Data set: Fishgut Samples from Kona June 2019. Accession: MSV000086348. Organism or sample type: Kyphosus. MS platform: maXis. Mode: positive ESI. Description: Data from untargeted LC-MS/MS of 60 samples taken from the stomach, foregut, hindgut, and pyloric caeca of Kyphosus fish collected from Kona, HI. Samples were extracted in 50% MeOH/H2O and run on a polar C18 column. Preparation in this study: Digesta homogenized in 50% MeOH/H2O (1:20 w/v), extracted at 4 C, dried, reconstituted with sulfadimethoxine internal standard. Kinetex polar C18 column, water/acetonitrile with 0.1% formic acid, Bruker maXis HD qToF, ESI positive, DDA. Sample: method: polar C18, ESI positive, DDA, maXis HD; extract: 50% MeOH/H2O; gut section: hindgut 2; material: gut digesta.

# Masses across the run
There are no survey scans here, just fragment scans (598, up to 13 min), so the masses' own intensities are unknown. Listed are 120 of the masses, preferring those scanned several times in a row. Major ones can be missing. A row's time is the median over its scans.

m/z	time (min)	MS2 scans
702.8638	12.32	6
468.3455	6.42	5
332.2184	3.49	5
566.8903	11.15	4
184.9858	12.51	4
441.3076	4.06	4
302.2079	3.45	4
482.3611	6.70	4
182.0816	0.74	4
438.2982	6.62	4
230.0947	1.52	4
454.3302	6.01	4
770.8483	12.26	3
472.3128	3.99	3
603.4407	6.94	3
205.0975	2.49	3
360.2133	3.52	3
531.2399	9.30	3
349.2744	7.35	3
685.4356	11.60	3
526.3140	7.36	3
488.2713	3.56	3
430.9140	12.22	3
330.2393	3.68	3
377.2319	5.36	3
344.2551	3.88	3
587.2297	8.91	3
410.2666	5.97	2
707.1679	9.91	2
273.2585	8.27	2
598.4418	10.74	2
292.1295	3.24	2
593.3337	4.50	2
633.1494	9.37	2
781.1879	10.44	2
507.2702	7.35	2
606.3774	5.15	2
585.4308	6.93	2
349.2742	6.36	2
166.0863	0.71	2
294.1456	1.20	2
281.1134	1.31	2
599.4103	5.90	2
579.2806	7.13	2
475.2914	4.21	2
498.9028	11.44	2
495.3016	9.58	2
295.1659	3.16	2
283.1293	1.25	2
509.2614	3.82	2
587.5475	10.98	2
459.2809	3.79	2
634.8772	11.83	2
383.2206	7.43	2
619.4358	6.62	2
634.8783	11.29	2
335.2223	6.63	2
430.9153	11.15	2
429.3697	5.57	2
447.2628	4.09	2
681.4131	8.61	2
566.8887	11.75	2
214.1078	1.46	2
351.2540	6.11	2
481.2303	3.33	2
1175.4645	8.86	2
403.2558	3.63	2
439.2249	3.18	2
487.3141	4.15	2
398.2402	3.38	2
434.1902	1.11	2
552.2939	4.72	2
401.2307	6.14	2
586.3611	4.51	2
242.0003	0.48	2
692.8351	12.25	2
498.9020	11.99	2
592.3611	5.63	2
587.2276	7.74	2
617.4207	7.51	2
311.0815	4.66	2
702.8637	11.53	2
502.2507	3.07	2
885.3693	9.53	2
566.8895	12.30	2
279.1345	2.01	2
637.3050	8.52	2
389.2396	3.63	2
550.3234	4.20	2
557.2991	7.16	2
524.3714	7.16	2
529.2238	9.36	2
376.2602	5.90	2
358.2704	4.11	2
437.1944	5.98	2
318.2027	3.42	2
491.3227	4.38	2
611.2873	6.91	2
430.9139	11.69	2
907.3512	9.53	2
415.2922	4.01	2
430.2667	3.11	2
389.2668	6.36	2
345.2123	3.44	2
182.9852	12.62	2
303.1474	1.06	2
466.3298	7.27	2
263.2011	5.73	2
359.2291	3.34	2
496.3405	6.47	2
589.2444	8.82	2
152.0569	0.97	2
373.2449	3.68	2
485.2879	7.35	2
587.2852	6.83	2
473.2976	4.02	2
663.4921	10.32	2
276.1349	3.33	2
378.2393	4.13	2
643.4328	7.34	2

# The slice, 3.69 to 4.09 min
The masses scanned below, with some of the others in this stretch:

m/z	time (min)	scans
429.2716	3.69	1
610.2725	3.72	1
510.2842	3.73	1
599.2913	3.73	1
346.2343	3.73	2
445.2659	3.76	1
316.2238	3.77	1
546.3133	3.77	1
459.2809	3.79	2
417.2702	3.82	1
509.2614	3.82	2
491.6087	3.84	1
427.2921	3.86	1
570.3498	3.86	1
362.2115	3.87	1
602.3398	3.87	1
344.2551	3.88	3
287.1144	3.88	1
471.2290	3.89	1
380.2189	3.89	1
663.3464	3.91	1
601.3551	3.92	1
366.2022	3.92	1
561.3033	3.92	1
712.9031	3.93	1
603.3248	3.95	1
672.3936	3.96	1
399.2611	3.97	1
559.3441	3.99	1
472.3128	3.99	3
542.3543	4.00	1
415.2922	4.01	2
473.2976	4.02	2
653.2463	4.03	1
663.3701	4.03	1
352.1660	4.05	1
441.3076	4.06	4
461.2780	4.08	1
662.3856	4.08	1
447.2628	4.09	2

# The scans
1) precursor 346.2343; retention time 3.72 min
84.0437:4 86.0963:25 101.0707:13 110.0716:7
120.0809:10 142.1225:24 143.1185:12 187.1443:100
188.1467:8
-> Likely formula C16H31N3O5 ([M+H]+, ion C16H32N3O5+). Class: Polypeptides.
Peak formulas, by exact mass:
- 187.1443 = C9H19N2O2+ (C7H13NO3 lost)
- 143.1185 = C7H15N2O+
- 142.1225 = C8H16NO+
- 120.0809 = C8H10N+
- 110.0716 = C5H8N3+
- 101.0707 = C4H9N2O+
- 86.0963 = C5H12N+
- 84.0437 = C4H6NO+
Ranked candidates for C16H31N3O5 [M+H]+:
- Thr-Ile-Leu, CCC(C)C(NC(=O)C(N)C(C)O)C(=O)NC(CC(C)C)C(=O)O (0.10)
- Thr-Ile-Ile, CCC(C)C(NC(=O)C(NC(=O)C(N)C(C)O)C(C)CC)C(=O)O (0.08)
- Thr-Leu-Ile, CCC(C)C(NC(=O)C(CC(C)C)NC(=O)C(N)C(C)O)C(=O)O (0.05)
- Thr-Leu-Leu, CC(C)CC(NC(=O)C(CC(C)C)NC(=O)C(N)C(C)O)C(=O)O (0.04)
- other (0.73)

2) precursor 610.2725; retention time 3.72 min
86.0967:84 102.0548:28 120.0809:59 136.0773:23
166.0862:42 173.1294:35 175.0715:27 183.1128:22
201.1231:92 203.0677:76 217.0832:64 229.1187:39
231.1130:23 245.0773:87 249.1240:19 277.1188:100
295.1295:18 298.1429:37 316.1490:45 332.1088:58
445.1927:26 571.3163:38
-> Tentative composition C27H40N5O11+.
Peak formulas, by exact mass:
- 445.1927 = C18H29N4O9+ (C9H11NO2 lost)
- 295.1295 = C14H19N2O5+
- 277.1188 = C14H17N2O4+
- 249.1240 = C13H17N2O3+
- 245.0773 = C9H13N2O6+
- 231.1130 = C13H15N2O2+
- 229.1187 = C10H17N2O4+
- 217.0832 = C8H13N2O5+
- 203.0677 = C7H11N2O5+
- 201.1231 = C9H17N2O3+
- 183.1128 = C9H15N2O2+
- 175.0715 = C6H11N2O4+
- 173.1294 = C8H17N2O2+
- 166.0862 = C9H12NO2+
- 120.0809 = C8H10N+
- 102.0548 = C4H8NO2+
- 86.0967 = C5H12N+

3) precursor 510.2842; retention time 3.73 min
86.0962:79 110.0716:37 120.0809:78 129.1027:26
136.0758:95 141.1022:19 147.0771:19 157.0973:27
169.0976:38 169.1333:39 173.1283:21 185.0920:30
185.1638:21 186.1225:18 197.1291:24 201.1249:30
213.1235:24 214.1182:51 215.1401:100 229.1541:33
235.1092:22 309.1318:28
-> By mass alone: 169.0976 C8H13N2O2+, 129.1027 C6H13N2O+, 120.0809 C8H10N+, 86.0962 C5H12N+. Often a marker: 120.0809 (phenylalanine immonium), 86.0962 (leucine or isoleucine immonium); isomers are possible. Formula: undetermined. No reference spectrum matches.

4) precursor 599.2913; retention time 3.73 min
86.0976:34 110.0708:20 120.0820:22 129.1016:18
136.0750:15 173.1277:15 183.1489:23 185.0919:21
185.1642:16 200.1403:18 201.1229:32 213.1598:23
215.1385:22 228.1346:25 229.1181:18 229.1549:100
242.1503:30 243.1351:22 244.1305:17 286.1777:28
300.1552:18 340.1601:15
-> By mass alone: 110.0708 C5H8N3+. Often a marker: 110.0708 (histidine immonium); isomers are possible. Formula: undetermined. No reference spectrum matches.

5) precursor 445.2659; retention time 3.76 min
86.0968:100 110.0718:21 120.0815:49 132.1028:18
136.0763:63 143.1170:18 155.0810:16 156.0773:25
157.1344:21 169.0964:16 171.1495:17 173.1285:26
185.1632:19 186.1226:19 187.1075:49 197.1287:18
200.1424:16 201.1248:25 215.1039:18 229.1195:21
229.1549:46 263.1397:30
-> By mass alone: 157.1344 C8H17N2O+, 136.0763 C8H10NO+, 132.1028 C6H14NO2+, 120.0815 C8H10N+, 86.0968 C5H12N+. Often a marker: 136.0763 (tyrosine immonium), 120.0815 (phenylalanine immonium), 86.0968 (leucine or isoleucine immonium); isomers are possible. Formula: undetermined. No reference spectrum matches.

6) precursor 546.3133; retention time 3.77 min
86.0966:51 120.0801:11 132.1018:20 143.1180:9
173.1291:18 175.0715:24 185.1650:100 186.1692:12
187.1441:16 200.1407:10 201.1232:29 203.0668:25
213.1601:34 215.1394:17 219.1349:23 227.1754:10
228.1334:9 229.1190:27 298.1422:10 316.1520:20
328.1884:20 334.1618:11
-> By mass alone: 86.0966 C5H12N+. Often a marker: 86.0966 (leucine or isoleucine immonium); isomers are possible. Formula: undetermined. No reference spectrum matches.

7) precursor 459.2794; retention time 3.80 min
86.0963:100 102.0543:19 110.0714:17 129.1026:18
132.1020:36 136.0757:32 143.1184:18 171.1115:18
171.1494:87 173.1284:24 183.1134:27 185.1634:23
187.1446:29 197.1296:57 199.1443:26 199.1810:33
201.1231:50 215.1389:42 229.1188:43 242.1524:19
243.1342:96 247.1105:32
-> Tentative composition C21H39N4O7+. This scan alone may not settle the call.
Peak formulas, by exact mass:
- 247.1105 = C16H13N3+•
- 243.1342 = C11H19N2O4+
- 229.1188 = C10H17N2O4+
- 215.1389 = C10H19N2O3+
- 201.1231 = C9H17N2O3+
- 199.1810 = C11H23N2O+
- 199.1443 = C10H19N2O2+
- 197.1296 = C10H17N2O2+
- 187.1446 = C9H19N2O2+
- 183.1134 = C9H15N2O2+
- 173.1284 = C8H17N2O2+
- 171.1494 = C9H19N2O+
- 143.1184 = C7H15N2O+
- 136.0757 = C8H10NO+
- 132.1020 = C6H14NO2+
- 129.1026 = C6H13N2O+
- 110.0714 = C5H8N3+
- 102.0543 = C4H8NO2+
- 86.0963 = C5H12N+

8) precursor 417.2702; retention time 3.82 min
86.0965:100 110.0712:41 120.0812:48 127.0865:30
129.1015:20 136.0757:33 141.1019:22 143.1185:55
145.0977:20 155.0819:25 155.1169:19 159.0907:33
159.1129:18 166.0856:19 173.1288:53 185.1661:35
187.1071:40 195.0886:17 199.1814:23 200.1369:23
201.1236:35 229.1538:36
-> By mass alone: 155.0819 C7H11N2O2+, 145.0977 C6H13N2O2+, 143.1185 C7H15N2O+, 120.0812 C8H10N+, 110.0712 C5H8N3+, 86.0965 C5H12N+. Often a marker: 120.0812 (phenylalanine immonium), 110.0712 (histidine immonium), 86.0965 (leucine or isoleucine immonium); isomers are possible. Formula: undetermined. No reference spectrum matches.

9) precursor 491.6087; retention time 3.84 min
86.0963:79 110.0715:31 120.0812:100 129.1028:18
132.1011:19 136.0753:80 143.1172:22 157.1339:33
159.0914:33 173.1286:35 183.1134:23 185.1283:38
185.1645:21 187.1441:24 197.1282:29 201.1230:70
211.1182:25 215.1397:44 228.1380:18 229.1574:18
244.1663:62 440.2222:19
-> By mass alone: 159.0914 C10H11N2+, 157.1339 C8H17N2O+, 129.1028 C6H13N2O+, 120.0812 C8H10N+, 110.0715 C5H8N3+, 86.0963 C5H12N+. Often a marker: 159.0914 (tryptophan immonium), 120.0812 (phenylalanine immonium), 110.0715 (histidine immonium); isomers are possible. Formula: undetermined. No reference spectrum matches.

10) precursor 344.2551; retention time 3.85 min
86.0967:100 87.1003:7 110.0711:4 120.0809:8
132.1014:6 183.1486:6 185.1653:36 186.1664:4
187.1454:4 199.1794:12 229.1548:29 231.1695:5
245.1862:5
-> Tentatively Leu-Val-Ile, CCC(C)C(NC(=O)C(NC(=O)C(N)CC(C)C)C(C)C)C(=O)O or a related isomer (C17H33N3O4, [M+H]+). Class: Polypeptides.
Peak formulas, by exact mass:
- 245.1862 = C12H25N2O3+ (C5H9NO lost)
- 229.1548 = C11H21N2O3+ (C6H13NO lost)
- 187.1454 = C9H19N2O2+ (C8H15NO2 lost)
- 185.1653 = C10H21N2O+ (C7H13NO3 lost)
- 183.1486 = C10H19N2O+ (C7H15NO3 lost)
- 132.1014 = C6H14NO2+
- 120.0809 = C8H10N+
- 110.0711 = C5H8N3+
- 86.0967 = C5H12N+

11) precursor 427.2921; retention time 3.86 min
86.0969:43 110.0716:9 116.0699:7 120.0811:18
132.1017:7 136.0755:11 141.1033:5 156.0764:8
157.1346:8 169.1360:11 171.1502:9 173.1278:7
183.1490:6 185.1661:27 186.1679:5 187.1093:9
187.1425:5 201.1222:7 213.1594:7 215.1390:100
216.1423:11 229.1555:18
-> Likely formula C21H38N4O5 ([M+H]+, ion C21H39N4O5+).
Peak formulas, by exact mass:
- 229.1555 = C11H21N2O3+ (C10H18N2O2 lost)
- 215.1390 = C10H19N2O3+
- 213.1594 = C11H21N2O2+
- 185.1661 = C10H21N2O+
- 183.1490 = C10H19N2O+
- 171.1502 = C9H19N2O+
- 157.1346 = C8H17N2O+
- 156.0764 = C6H10N3O2+
- 141.1033 = C7H13N2O+
- 136.0755 = C8H10NO+
- 132.1017 = C6H14NO2+
- 120.0811 = C8H10N+
- 110.0716 = C5H8N3+
- 86.0969 = C5H12N+
Ranked candidates for C21H38N4O5 [M+H]+:
- CC(C)CC(NC(=O)C(N)C(C)C)C(=O)N1CCCC1C(=O)NC(C(=O)O)C(C)C (0.07)
- CCC(C)C(NC(=O)C(N)C(C)C)C(=O)N1CCCC1C(=O)NC(C(=O)O)C(C)C (in silico) (0.03)
- CC(C)CC(N)C(=O)NC(C(=O)N1CCCC1C(=O)NC(C(=O)O)C(C)C)C(C)C (in silico) (0.03)
- other (0.87)

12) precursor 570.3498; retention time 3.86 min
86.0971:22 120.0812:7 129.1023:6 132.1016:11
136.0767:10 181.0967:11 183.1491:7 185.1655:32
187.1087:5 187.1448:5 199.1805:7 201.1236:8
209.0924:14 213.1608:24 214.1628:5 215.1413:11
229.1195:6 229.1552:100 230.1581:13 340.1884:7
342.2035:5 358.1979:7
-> By mass alone: 136.0767 C8H10NO+, 120.0812 C8H10N+, 86.0971 C5H12N+. Often a marker: 86.0971 (leucine or isoleucine immonium); isomers are possible. Formula: undetermined. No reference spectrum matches.

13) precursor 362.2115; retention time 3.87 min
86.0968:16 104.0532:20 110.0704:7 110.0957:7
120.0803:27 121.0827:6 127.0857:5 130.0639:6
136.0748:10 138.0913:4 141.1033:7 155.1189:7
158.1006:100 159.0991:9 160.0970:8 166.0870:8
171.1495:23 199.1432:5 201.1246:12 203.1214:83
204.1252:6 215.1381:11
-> Likely formula C16H31N3O4S ([M+H]+, ion C16H32N3O4S+).
Peak formulas, by exact mass:
- 203.1214 = C9H19N2OS+ (C7H13NO3 lost)
- 201.1246 = C9H17N2O3+ (C7H15NOS lost)
- 171.1495 = C9H19N2O+ (C7H13NO3S lost)
- 166.0870 = C9H12NO2+
- 160.0970 = C7H14NO3+
- 158.1006 = C8H16NS+
- 155.1189 = C8H15N2O+
- 141.1033 = C7H13N2O+
- 138.0913 = C8H12NO+
- 120.0803 = C8H10N+
- 110.0957 = C7H12N+
- 104.0532 = C4H10NS+
- 86.0968 = C5H12N+

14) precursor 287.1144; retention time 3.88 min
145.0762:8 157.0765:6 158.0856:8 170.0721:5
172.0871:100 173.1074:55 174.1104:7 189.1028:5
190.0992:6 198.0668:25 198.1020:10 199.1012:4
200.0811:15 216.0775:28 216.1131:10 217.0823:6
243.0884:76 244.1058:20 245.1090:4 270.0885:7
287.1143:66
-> [M+H]+ of C14H14N4O3, probably 10-(2-hydroxyethyl)-7,8-dimethylbenzo[g]pteridine-2,4-dione, Cc1cc2nc3c(=O)[nH]c(=O)nc-3n(CCO)c2cc1C. Class: Pteridines and derivatives.
Peak formulas, by exact mass:
- 287.1143 = C14H15N4O3+ precursor
- 270.0885 = C14H12N3O3+ (NH3 lost)
- 243.0884 = C12H11N4O2+ (C2H4O lost)
- 216.1131 = C12H14N3O+ (C2HNO2 lost)
- 216.0775 = C11H10N3O2+ (C3H5NO lost)
- 198.1020 = C12H12N3+ (C2H3NO3 lost)
- 198.0668 = C11H8N3O+ (C3H7NO2 lost)
- 189.1028 = C11H13N2O+ (C3H2N2O2 lost)
- 173.1074 = C11H13N2+ (C3H2N2O3 lost)
- 172.0871 = C10H10N3+ (C4H5NO3 lost)
- 170.0721 = C10H8N3+ (C4H7NO3 lost)
- 157.0765 = C10H9N2+ (C4H6N2O3 lost)
- 145.0762 = C9H9N2+ (C5H6N2O3 lost)
Ranked candidates for C14H14N4O3 [M+H]+:
- 10-(2-hydroxyethyl)-7,8-dimethylbenzo[g]pteridine-2,4-dione, Cc1cc2nc3c(=O)[nH]c(=O)nc-3n(CCO)c2cc1C (0.77)
- other (0.23)

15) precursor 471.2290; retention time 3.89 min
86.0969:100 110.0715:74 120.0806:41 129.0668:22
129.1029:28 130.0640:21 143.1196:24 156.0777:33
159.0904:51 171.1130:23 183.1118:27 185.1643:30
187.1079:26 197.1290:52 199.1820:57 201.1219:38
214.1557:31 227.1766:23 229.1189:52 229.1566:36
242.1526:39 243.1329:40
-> By mass alone: 129.1029 C6H13N2O+, 120.0806 C8H10N+, 110.0715 C5H8N3+, 86.0969 C5H12N+. Often a marker: 120.0806 (phenylalanine immonium), 110.0715 (histidine immonium), 86.0969 (leucine or isoleucine immonium); isomers are possible. Formula: undetermined. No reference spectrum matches.

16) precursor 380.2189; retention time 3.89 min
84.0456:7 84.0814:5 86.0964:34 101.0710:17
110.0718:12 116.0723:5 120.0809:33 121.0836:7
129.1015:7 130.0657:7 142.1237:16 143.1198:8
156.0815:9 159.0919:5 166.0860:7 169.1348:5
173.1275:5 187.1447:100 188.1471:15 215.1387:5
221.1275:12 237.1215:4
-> Tentatively Thr-Ile-Phe, CCC(C)C(NC(=O)C(N)C(C)O)C(=O)NC(Cc1ccccc1)C(=O)O or a related isomer (C19H29N3O5, [M+H]+).
Peak formulas, by exact mass:
- 215.1387 = C10H19N2O3+ (C9H11NO2 lost)
- 187.1447 = C9H19N2O2+ (C10H11NO3 lost)
- 169.1348 = C9H17N2O+
- 166.0860 = C9H12NO2+
- 159.0919 = C10H11N2+
- 156.0815 = C11H10N+
- 142.1237 = C8H16NO+
- 130.0657 = C9H8N+
- 120.0809 = C8H10N+
- 110.0718 = C5H8N3+
- 101.0710 = C4H9N2O+
- 86.0964 = C5H12N+
- 84.0814 = C5H10N+
Ranked candidates for C19H29N3O5 [M+H]+:
- Thr-Ile-Phe, CCC(C)C(NC(=O)C(N)C(C)O)C(=O)NC(Cc1ccccc1)C(=O)O (0.08)
- Ile-Thr-Phe, CCC(C)C(N)C(=O)NC(C(=O)NC(Cc1ccccc1)C(=O)O)C(C)O (0.05)
- Leu-Thr-Phe, CC(C)CC(N)C(=O)NC(C(=O)NC(Cc1ccccc1)C(=O)O)C(C)O (0.04)
- Thr-Leu-Phe, CC(C)CC(NC(=O)C(N)C(C)O)C(=O)NC(Cc1ccccc1)C(=O)O (0.04)
- other (0.79)

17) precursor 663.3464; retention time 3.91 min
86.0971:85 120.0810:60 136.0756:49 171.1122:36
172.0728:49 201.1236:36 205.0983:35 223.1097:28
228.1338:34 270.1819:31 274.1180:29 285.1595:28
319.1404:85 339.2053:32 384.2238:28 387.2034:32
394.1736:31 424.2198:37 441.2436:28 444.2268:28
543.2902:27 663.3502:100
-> By mass alone: 120.0810 C8H10N+, 86.0971 C5H12N+. Often a marker: 120.0810 (phenylalanine immonium), 86.0971 (leucine or isoleucine immonium); isomers are possible. Formula: undetermined. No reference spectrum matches.

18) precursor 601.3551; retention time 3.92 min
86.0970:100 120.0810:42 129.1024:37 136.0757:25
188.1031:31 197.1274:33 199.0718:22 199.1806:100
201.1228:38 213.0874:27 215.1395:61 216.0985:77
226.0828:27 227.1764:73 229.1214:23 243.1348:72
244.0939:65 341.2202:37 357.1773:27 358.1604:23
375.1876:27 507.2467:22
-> Tentative composition C27H49N6O9+.
Peak formulas, by exact mass:
- 375.1876 = C15H27N4O7+
- 357.1773 = C15H25N4O6+
- 244.0939 = C9H14N3O5+
- 227.1764 = C12H23N2O2+
- 226.0828 = C9H12N3O4+
- 216.0985 = C8H14N3O4+
- 215.1395 = C10H19N2O3+
- 213.0874 = C9H13N2O4+
- 199.1806 = C11H23N2O+
- 199.0718 = C8H11N2O4+
- 197.1274 = C8H15N5O+•
- 188.1031 = C7H14N3O3+
- 136.0757 = C8H10NO+
- 129.1024 = C6H13N2O+
- 120.0810 = C8H10N+
- 86.0970 = C5H12N+
Ranked candidates for C27H48N6O9 [M+H]+:
- CCC(CC)NC(=O)NC(C(=O)NC(CC(=O)NC)C(=O)NC(CC(=O)O)C(=O)NC(CC(C)C)C(=O)O)C(C)(C)C (0.14)
- CCC(C)C(NC(=O)C(NC(=O)C(CC(C)C)NC(=O)C(CC(N)=O)NC(=O)C(N)CCC(=O)O)C(C)CC)C(=O)O (0.03)
- other (0.83)

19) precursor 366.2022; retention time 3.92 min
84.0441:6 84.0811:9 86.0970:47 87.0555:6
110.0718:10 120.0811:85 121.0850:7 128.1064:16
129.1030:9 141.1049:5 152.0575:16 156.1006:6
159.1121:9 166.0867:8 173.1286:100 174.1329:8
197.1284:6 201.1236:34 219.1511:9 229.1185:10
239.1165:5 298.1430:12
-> Tentatively Leu-Ser-Phe, CC(C)CC(N)C(=O)NC(CO)C(=O)NC(Cc1ccccc1)C(=O)O or a related isomer (C18H27N3O5, [M+H]+). Class: Polypeptides.
Peak formulas, by exact mass:
- 229.1185 = C10H17N2O4+ (C8H11NO lost)
- 201.1236 = C9H17N2O3+ (C9H11NO2 lost)
- 197.1284 = C10H17N2O2+ (C8H11NO3 lost)
- 173.1286 = C8H17N2O2+ (C10H11NO3 lost)
- 166.0867 = C9H12NO2+
- 152.0575 = C7H8N2O2+•
- 129.1030 = C6H13N2O+
- 128.1064 = C7H14NO+
- 120.0811 = C8H10N+
- 110.0718 = C5H8N3+
- 87.0555 = C3H7N2O+
- 86.0970 = C5H12N+
- 84.0811 = C5H10N+
- 84.0441 = C4H6NO+

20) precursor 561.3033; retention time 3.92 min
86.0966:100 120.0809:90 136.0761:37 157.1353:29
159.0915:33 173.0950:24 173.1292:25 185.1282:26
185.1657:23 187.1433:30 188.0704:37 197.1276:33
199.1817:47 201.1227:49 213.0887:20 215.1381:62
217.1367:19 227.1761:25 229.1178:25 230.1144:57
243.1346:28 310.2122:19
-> By mass alone: 159.0915 C10H11N2+, 136.0761 C8H10NO+, 120.0809 C8H10N+, 86.0966 C5H12N+. Often a marker: 159.0915 (tryptophan immonium), 136.0761 (tyrosine immonium), 120.0809 (phenylalanine immonium); isomers are possible. Formula: undetermined. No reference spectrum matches.

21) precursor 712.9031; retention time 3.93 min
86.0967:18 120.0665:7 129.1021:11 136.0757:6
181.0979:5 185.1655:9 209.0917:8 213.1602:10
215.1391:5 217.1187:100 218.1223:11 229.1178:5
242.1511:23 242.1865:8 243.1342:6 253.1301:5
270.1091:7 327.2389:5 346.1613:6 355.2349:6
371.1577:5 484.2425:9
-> By mass alone: 120.0665 C4H10NO3+, 86.0967 C5H12N+. Often a marker: 86.0967 (leucine or isoleucine immonium); isomers are possible. Formula: undetermined. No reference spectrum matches.

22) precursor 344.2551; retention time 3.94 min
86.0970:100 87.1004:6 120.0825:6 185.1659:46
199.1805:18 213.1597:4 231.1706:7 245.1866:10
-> Tentatively Val-Leu-Ile, CCC(C)C(NC(=O)C(CC(C)C)NC(=O)C(N)C(C)C)C(=O)O or a related isomer (C17H33N3O4, [M+H]+).
Peak formulas, by exact mass:
- 245.1866 = C12H25N2O3+ (C5H9NO lost)
- 231.1706 = C11H23N2O3+ (C6H11NO lost)
- 213.1597 = C11H21N2O2+ (C6H13NO2 lost)
- 199.1805 = C11H23N2O+ (C6H11NO3 lost)
- 185.1659 = C10H21N2O+ (C7H13NO3 lost)
- 86.0970 = C5H12N+

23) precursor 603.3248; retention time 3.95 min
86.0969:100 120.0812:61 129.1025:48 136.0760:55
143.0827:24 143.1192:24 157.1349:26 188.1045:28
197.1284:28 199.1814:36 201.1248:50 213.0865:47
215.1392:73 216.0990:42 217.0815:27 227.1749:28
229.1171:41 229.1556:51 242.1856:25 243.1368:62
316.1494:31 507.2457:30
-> By mass alone: 136.0760 C8H10NO+, 120.0812 C8H10N+, 86.0969 C5H12N+. Often a marker: 136.0760 (tyrosine immonium), 120.0812 (phenylalanine immonium), 86.0969 (leucine or isoleucine immonium); isomers are possible. Formula: undetermined. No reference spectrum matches.

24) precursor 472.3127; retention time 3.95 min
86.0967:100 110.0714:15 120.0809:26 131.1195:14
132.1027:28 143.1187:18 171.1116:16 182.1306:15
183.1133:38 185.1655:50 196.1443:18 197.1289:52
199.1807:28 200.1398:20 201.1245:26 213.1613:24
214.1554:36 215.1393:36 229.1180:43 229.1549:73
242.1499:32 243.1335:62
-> Likely formula C22H41N5O6 ([M+H]+, ion C22H42N5O6+). This scan alone may not settle the call.
Peak formulas, by exact mass:
- 243.1335 = C11H19N2O4+
- 242.1499 = C11H20N3O3+
- 229.1549 = C11H21N2O3+
- 229.1180 = C10H17N2O4+
- 215.1393 = C10H19N2O3+
- 214.1554 = C10H20N3O2+
- 213.1613 = C11H21N2O2+
- 201.1245 = C9H17N2O3+
- 200.1398 = C9H18N3O2+
- 199.1807 = C11H23N2O+
- 197.1289 = C10H17N2O2+
- 196.1443 = C10H18N3O+
- 185.1655 = C10H21N2O+
- 183.1133 = C9H15N2O2+
- 143.1187 = C7H15N2O+
- 132.1027 = C6H14NO2+
- 120.0809 = C8H10N+
- 110.0714 = C5H8N3+
- 86.0967 = C5H12N+

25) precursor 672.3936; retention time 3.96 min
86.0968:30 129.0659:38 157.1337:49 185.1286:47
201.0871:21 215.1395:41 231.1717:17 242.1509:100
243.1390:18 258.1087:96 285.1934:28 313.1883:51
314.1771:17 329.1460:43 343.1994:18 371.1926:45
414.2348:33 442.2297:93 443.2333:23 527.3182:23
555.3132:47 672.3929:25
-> By mass alone: 129.0659 C5H9N2O2+, 86.0968 C5H12N+. Often a marker: 86.0968 (leucine or isoleucine immonium); isomers are possible. Formula: undetermined. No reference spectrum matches.

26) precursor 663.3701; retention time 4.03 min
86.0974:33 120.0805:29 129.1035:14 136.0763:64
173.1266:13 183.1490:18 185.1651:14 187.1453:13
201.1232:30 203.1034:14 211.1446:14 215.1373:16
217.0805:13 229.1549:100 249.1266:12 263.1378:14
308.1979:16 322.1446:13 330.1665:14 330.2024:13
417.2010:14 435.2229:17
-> Tentative composition C30H52N6NaO9+. Another ion of the same compound would help confirm this.
Peak formulas, by exact mass:
- 330.1665 = C14H24N3O6+
- 322.1446 = C20H20NO3+
- 263.1378 = C12H20N2NaO3+
- 229.1549 = C11H21N2O3+
- 215.1373 = C8H20N2NaO3+
- 211.1446 = C11H19N2O2+
- 201.1232 = C9H17N2O3+
- 185.1651 = C10H21N2O+
- 183.1490 = C10H19N2O+
- 136.0763 = C8H10NO+
- 129.1035 = C6H13N2O+
- 120.0805 = C8H10N+
- 86.0974 = C5H12N+

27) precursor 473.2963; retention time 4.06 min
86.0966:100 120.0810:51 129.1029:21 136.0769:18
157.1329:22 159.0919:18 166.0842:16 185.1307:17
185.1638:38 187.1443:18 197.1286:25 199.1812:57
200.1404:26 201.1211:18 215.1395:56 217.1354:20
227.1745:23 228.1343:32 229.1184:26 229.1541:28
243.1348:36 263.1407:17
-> Likely formula C22H40N4O7 ([M+H]+, ion C22H41N4O7+). This scan alone may not settle the call.
Peak formulas, by exact mass:
- 243.1348 = C11H19N2O4+
- 229.1541 = C11H21N2O3+
- 229.1184 = C10H17N2O4+
- 228.1343 = C10H18N3O3+
- 215.1395 = C10H19N2O3+
- 200.1404 = C9H18N3O2+
- 199.1812 = C11H23N2O+
- 197.1286 = C10H17N2O2+
- 187.1443 = C9H19N2O2+
- 159.0919 = C10H11N2+
- 157.1329 = C8H17N2O+
- 136.0769 = C8H10NO+
- 129.1029 = C6H13N2O+
- 120.0810 = C8H10N+
- 86.0966 = C5H12N+

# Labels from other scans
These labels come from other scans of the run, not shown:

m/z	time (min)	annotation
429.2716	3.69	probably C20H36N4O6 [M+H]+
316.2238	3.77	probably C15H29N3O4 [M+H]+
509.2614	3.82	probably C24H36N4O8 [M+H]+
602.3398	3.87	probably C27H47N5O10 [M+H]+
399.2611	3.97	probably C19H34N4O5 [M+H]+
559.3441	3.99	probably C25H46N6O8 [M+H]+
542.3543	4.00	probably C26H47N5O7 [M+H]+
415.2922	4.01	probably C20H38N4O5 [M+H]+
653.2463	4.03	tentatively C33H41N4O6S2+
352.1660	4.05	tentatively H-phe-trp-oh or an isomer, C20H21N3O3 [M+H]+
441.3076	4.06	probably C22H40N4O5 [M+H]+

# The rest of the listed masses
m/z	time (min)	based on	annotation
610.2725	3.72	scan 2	tentatively C27H40N5O11+
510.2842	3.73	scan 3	unassigned
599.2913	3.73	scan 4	unassigned
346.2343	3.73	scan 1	probably C16H31N3O5 [M+H]+
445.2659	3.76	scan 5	unassigned
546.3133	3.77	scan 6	unassigned
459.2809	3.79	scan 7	tentatively C21H39N4O7+
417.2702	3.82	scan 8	unassigned
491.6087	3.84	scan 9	unassigned
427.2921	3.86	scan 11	probably C21H38N4O5 [M+H]+
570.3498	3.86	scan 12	unassigned
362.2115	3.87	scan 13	probably C16H31N3O4S [M+H]+
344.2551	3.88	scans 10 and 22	tentatively Leu-Val-Ile or an isomer, C17H33N3O4 [M+H]+
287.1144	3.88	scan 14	likely 10-(2-hydroxyethyl)-7,8-dimethylbenzo[g]pteridine-2,4-dione, C14H14N4O3 [M+H]+
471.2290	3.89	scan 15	unassigned
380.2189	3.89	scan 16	tentatively Thr-Ile-Phe or an isomer, C19H29N3O5 [M+H]+
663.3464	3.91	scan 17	unassigned
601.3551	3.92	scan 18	tentatively C27H49N6O9+
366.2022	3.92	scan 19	tentatively Leu-Ser-Phe or an isomer, C18H27N3O5 [M+H]+
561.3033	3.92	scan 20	unassigned
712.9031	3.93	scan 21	unassigned
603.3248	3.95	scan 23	unassigned
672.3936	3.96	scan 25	unassigned
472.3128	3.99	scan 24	probably C22H41N5O6 [M+H]+
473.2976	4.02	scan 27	probably C22H40N4O7 [M+H]+
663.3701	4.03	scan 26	tentatively C30H52N6NaO9+
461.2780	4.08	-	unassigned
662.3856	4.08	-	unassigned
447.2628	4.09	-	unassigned